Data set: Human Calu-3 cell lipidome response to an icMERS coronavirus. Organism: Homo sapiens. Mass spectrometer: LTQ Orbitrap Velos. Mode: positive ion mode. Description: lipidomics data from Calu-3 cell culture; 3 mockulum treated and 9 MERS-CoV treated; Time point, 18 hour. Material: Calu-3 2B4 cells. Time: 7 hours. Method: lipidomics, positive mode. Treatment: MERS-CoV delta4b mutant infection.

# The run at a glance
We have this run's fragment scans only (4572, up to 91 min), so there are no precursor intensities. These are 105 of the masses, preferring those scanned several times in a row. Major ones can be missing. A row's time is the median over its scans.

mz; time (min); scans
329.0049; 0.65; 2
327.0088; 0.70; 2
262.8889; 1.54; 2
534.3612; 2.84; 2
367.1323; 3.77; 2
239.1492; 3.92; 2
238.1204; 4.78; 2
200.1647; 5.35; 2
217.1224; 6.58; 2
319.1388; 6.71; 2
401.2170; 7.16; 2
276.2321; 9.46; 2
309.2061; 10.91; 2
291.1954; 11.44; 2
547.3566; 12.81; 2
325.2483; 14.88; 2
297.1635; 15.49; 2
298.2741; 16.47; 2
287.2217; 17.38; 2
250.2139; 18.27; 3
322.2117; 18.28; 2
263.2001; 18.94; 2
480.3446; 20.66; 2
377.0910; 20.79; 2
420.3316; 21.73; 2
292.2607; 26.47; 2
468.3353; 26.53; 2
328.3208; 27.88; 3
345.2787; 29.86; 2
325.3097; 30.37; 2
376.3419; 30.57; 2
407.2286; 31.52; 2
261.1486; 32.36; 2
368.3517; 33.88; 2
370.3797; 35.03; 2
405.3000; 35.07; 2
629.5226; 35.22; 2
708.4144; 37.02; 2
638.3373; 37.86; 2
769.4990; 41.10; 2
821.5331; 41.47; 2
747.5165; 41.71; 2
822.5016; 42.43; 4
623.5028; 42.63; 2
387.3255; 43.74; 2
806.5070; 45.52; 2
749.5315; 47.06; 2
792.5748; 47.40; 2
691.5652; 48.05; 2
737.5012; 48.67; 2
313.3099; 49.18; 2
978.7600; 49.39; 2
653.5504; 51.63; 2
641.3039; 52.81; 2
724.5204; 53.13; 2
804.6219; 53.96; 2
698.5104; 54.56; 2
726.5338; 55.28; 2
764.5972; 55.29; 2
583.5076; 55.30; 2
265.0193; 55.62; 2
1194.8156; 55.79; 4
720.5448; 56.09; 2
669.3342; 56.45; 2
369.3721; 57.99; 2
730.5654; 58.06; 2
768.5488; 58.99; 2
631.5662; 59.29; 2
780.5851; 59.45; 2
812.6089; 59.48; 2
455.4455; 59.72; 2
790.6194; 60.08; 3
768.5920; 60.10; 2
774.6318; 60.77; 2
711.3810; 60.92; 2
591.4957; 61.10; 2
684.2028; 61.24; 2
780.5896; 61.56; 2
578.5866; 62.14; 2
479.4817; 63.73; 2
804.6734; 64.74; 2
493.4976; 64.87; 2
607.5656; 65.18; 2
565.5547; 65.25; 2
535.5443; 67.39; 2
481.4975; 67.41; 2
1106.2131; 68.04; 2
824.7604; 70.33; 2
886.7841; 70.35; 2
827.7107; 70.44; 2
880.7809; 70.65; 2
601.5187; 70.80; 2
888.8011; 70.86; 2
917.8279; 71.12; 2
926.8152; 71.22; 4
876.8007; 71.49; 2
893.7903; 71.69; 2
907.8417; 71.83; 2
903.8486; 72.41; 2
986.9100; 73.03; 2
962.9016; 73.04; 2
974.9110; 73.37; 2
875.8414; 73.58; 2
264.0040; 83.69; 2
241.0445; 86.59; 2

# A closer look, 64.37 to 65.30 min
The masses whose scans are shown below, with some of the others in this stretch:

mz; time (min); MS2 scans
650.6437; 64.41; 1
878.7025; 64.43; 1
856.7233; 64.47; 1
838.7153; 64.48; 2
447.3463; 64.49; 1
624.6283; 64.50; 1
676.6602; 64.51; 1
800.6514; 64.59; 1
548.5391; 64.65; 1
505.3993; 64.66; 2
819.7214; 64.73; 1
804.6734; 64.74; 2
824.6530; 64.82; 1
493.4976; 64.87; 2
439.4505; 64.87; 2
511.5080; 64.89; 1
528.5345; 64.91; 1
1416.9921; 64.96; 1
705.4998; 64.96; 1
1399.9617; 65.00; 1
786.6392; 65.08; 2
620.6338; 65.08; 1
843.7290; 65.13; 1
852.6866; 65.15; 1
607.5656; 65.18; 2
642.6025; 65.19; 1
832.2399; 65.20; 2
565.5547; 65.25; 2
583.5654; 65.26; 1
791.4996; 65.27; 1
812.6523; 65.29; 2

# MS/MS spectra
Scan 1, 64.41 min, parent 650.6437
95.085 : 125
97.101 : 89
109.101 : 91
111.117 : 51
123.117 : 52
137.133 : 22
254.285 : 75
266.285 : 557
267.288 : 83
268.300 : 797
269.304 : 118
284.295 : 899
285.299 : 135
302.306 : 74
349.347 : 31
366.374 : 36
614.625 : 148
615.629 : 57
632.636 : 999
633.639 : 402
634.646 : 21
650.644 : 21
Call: A weak lead: Cer 42:1;O2, C42H83NO3, [M+H]+.
Fragment ions: 650.644 = C42H84NO3+ (precursor) | 632.636 = C42H82NO2+ | 614.625 = C42H80NO+ | 302.306 = C18H40NO2+ | 284.295 = C18H38NO+ | 268.300 = C18H38N+ | 266.285 = C18H36N+ | 254.285 = C17H36N+ | 123.117 = C9H15+ | 111.117 = C8H15+ | 109.101 = C8H13+ | 97.101 = C7H13+ | 95.085 = C7H11+

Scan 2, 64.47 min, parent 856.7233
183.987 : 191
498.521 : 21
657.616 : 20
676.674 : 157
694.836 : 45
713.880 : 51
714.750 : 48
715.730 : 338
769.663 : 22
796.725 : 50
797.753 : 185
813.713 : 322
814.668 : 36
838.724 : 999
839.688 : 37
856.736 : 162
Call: Tentative composition C50H98NO9+.

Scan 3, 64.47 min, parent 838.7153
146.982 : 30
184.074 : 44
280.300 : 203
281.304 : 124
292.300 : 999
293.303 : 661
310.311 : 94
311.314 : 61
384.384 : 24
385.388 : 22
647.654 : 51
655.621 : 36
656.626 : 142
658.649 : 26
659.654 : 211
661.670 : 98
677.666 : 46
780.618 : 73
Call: A weak lead: HexCer 44:2;O2, C50H95NO8, [M+H]+.
Fragment ions: 656.626 = C48H80+• | 310.311 = C20H40NO+ | 292.300 = C20H38N+ | 280.300 = C19H38N+

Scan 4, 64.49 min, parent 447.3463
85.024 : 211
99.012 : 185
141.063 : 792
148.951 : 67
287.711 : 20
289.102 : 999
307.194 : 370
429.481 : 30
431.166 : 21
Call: Tentative composition C28H47O4+. Some main peaks are unassigned, so the spectrum may be mixed.

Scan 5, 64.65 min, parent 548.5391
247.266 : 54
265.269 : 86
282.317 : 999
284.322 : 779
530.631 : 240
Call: Tentative composition C36H70NO2+. This scan alone may not settle the call. Some main peaks are unassigned, so the spectrum may be mixed.

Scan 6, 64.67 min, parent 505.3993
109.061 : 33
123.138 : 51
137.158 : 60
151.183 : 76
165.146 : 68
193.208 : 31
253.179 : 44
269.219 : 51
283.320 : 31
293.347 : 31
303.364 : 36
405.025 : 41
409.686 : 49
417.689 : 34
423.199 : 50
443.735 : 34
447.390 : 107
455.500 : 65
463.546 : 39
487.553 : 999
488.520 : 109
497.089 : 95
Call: Tentative composition C30H53N2O4+. This scan alone may not settle the call.

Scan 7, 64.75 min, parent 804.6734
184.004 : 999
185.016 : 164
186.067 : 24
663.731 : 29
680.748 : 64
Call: Tentative composition C46H93NO7P+. The selected precursor is its M+2 isotope peak.

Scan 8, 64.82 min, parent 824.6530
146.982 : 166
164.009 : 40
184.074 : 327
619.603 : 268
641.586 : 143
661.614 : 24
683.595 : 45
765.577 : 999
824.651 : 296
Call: Tentative composition C46H92NNaO7P+. Class: Glycerophospholipids.
Fragment ions: 824.651 = C46H92NNaO7P+ (precursor) | 765.577 = C43H83NaO7P+ | 146.982 = C2H5NaO4P+

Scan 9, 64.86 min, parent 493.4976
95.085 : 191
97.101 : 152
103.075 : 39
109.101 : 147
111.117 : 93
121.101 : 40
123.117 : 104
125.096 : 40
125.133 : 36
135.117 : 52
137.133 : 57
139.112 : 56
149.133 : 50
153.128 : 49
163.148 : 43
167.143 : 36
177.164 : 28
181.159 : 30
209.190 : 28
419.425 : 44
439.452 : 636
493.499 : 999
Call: Tentative composition C33H65O2+. This scan alone may not settle the call.
Fragment ions: 493.499 = C33H65O2+ (precursor) | 439.452 = C29H59O2+ | 419.425 = C29H55O+ | 209.190 = C14H25O+ | 181.159 = C12H21O+ | 177.164 = C13H21+ | 167.143 = C11H19O+ | 163.148 = C12H19+ | 153.128 = C10H17O+ | 149.133 = C11H17+ | 139.112 = C9H15O+ | 137.133 = C10H17+ | 135.117 = C10H15+ | 125.133 = C9H17+ | 125.096 = C8H13O+ | 123.117 = C9H15+ | 121.101 = C9H13+ | 111.117 = C8H15+ | 109.101 = C8H13+ | 103.075 = C5H11O2+ | 97.101 = C7H13+ | 95.085 = C7H11+

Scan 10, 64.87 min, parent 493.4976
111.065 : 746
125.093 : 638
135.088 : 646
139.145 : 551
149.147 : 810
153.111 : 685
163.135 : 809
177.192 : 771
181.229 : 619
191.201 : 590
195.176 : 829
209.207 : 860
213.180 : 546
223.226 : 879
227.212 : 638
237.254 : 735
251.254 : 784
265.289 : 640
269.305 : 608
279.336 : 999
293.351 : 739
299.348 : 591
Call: Tentative composition C33H65O2+. This scan alone may not settle the call. Some main peaks are unassigned, so the spectrum may be mixed.

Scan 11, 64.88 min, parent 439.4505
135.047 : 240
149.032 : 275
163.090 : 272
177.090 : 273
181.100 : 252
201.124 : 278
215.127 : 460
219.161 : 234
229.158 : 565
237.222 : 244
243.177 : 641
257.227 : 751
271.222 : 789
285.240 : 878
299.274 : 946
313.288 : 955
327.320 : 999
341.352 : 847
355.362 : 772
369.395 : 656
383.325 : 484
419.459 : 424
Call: Composition C29H59O2+; not identified further. This scan alone may not settle the call. Some main peaks are unassigned, so the spectrum may be mixed.

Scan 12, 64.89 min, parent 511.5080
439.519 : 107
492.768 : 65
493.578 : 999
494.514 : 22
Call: Composition C33H67O3+; not identified further. This scan alone may not settle the call.

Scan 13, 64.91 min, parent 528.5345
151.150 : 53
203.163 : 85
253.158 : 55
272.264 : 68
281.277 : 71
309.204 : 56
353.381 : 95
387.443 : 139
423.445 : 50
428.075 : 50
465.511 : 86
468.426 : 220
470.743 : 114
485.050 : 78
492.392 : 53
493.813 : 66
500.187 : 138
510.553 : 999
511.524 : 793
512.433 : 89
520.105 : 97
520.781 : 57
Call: Tentative composition C33H70NO3+. This scan alone may not settle the call. Some main peaks are unassigned, so the spectrum may be mixed.

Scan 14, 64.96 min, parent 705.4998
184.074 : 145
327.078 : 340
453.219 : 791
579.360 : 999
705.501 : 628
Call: Tentative composition C45H70O4P+. This scan alone may not settle the call.
Chance of each structure for C45H69O4P [M+H]+: tris(4-nonylphenyl) phosphate, CCCCCCCCCc1ccc(OP(=O)(Oc2ccc(CCCCCCCCC)cc2)Oc2ccc(CCCCCCCCC)cc2)cc1 5% | tris(2-nonylphenyl) phosphate, CCCCCCCCCc1ccccc1OP(=O)(Oc1ccccc1CCCCCCCCC)Oc1ccccc1CCCCCCCCC 5% | something else 90%
Fragment ions: 705.501 = C45H70O4P+ (precursor) | 579.360 = C36H52O4P+ | 453.219 = C27H34O4P+ | 327.078 = C18H16O4P+

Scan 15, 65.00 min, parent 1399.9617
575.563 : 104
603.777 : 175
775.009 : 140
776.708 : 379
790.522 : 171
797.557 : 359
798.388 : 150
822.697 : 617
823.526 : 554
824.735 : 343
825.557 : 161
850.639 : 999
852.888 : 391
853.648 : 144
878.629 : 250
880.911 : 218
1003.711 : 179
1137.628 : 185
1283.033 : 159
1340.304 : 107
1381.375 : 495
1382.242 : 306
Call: Tentative composition C75H142NaO17P2+. Some main peaks are unassigned, so the spectrum may be mixed.

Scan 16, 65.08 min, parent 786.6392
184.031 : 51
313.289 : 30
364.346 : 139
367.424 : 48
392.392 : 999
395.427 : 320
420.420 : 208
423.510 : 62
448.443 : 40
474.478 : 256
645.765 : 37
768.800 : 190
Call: Tentative composition C45H89NO7P+. This scan alone may not settle the call.

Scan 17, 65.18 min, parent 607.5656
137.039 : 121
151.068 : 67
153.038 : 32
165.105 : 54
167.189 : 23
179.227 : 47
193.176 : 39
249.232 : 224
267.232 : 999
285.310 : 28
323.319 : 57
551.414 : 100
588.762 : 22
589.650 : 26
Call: Tentative composition C39H75O4+.
Fragment ions: 267.232 = C17H31O2+

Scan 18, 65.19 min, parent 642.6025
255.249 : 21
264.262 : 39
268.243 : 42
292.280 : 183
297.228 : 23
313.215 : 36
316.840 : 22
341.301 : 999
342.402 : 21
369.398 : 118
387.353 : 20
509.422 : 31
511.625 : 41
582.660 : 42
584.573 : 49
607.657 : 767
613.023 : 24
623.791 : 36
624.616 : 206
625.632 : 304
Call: Tentative composition C39H80NO5+.

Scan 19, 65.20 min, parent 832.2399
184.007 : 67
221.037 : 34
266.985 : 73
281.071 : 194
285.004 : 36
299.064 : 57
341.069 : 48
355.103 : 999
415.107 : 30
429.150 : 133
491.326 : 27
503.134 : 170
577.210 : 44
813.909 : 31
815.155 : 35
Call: Likely siloxane background ion. This scan alone may not settle the call.

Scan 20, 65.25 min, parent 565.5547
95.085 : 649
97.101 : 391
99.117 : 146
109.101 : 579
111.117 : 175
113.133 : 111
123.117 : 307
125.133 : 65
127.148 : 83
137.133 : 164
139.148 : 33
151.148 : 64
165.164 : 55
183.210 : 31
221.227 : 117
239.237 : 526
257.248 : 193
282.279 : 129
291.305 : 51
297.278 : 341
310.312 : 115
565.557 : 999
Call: Tentative composition C37H73O3+. This ion alone may not settle the call.
Fragment ions: 565.557 = C37H73O3+ (precursor) | 297.278 = C19H37O2+ | 291.305 = C21H39+ | 257.248 = C16H33O2+ | 239.237 = C16H31O+ | 221.227 = C16H29+ | 183.210 = C13H27+ | 165.164 = C12H21+ | 151.148 = C11H19+ | 139.148 = C10H19+ | 137.133 = C10H17+ | 127.148 = C9H19+ | 125.133 = C9H17+ | 123.117 = C9H15+ | 113.133 = C8H17+ | 111.117 = C8H15+ | 109.101 = C8H13+ | 99.117 = C7H15+ | 97.101 = C7H13+ | 95.085 = C7H11+

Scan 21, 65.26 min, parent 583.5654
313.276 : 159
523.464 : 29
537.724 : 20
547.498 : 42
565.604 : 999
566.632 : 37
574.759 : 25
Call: Tentative composition C37H75O4+. This scan alone may not settle the call. Some main peaks are unassigned, so the spectrum may be mixed.

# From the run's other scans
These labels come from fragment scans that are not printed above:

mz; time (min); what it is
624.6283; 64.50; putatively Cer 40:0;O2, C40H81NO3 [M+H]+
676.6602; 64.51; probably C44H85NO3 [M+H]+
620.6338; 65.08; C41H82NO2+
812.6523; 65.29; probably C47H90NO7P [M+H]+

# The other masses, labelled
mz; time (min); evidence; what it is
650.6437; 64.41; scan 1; tentatively Cer 42:1;O2, C42H83NO3 [M+H]+
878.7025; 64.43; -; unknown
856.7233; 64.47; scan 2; tentatively C50H98NO9+
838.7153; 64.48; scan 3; tentatively HexCer 44:2;O2, C50H95NO8 [M+H]+
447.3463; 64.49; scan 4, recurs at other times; tentatively C28H47O4+ (the spectrum may be mixed) (perhaps background, or a peak's tail)
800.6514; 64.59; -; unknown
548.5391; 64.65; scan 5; tentatively C36H70NO2+ (the spectrum may be mixed)
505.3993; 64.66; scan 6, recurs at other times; tentatively C30H53N2O4+ (perhaps background, or a peak's tail)
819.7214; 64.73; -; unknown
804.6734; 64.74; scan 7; perhaps an isotope peak of C46H93NO7P+
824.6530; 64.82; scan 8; tentatively C46H92NNaO7P+
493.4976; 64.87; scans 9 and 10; tentatively C33H65O2+
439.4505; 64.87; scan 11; probably C29H59O2+ (the spectrum may be mixed)
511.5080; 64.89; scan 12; probably C33H67O3+
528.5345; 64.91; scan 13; tentatively C33H70NO3+ (the spectrum may be mixed)
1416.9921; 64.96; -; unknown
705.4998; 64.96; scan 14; tentatively C45H70O4P+
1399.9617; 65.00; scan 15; tentatively C75H142NaO17P2+ (the spectrum may be mixed)
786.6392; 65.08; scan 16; tentatively C45H89NO7P+
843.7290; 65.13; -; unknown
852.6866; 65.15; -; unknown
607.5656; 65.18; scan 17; tentatively C39H75O4+
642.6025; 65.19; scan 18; tentatively C39H80NO5+
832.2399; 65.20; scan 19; probably a siloxane background ion
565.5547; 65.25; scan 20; tentatively C37H73O3+
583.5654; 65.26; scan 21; tentatively C37H75O4+ (the spectrum may be mixed)
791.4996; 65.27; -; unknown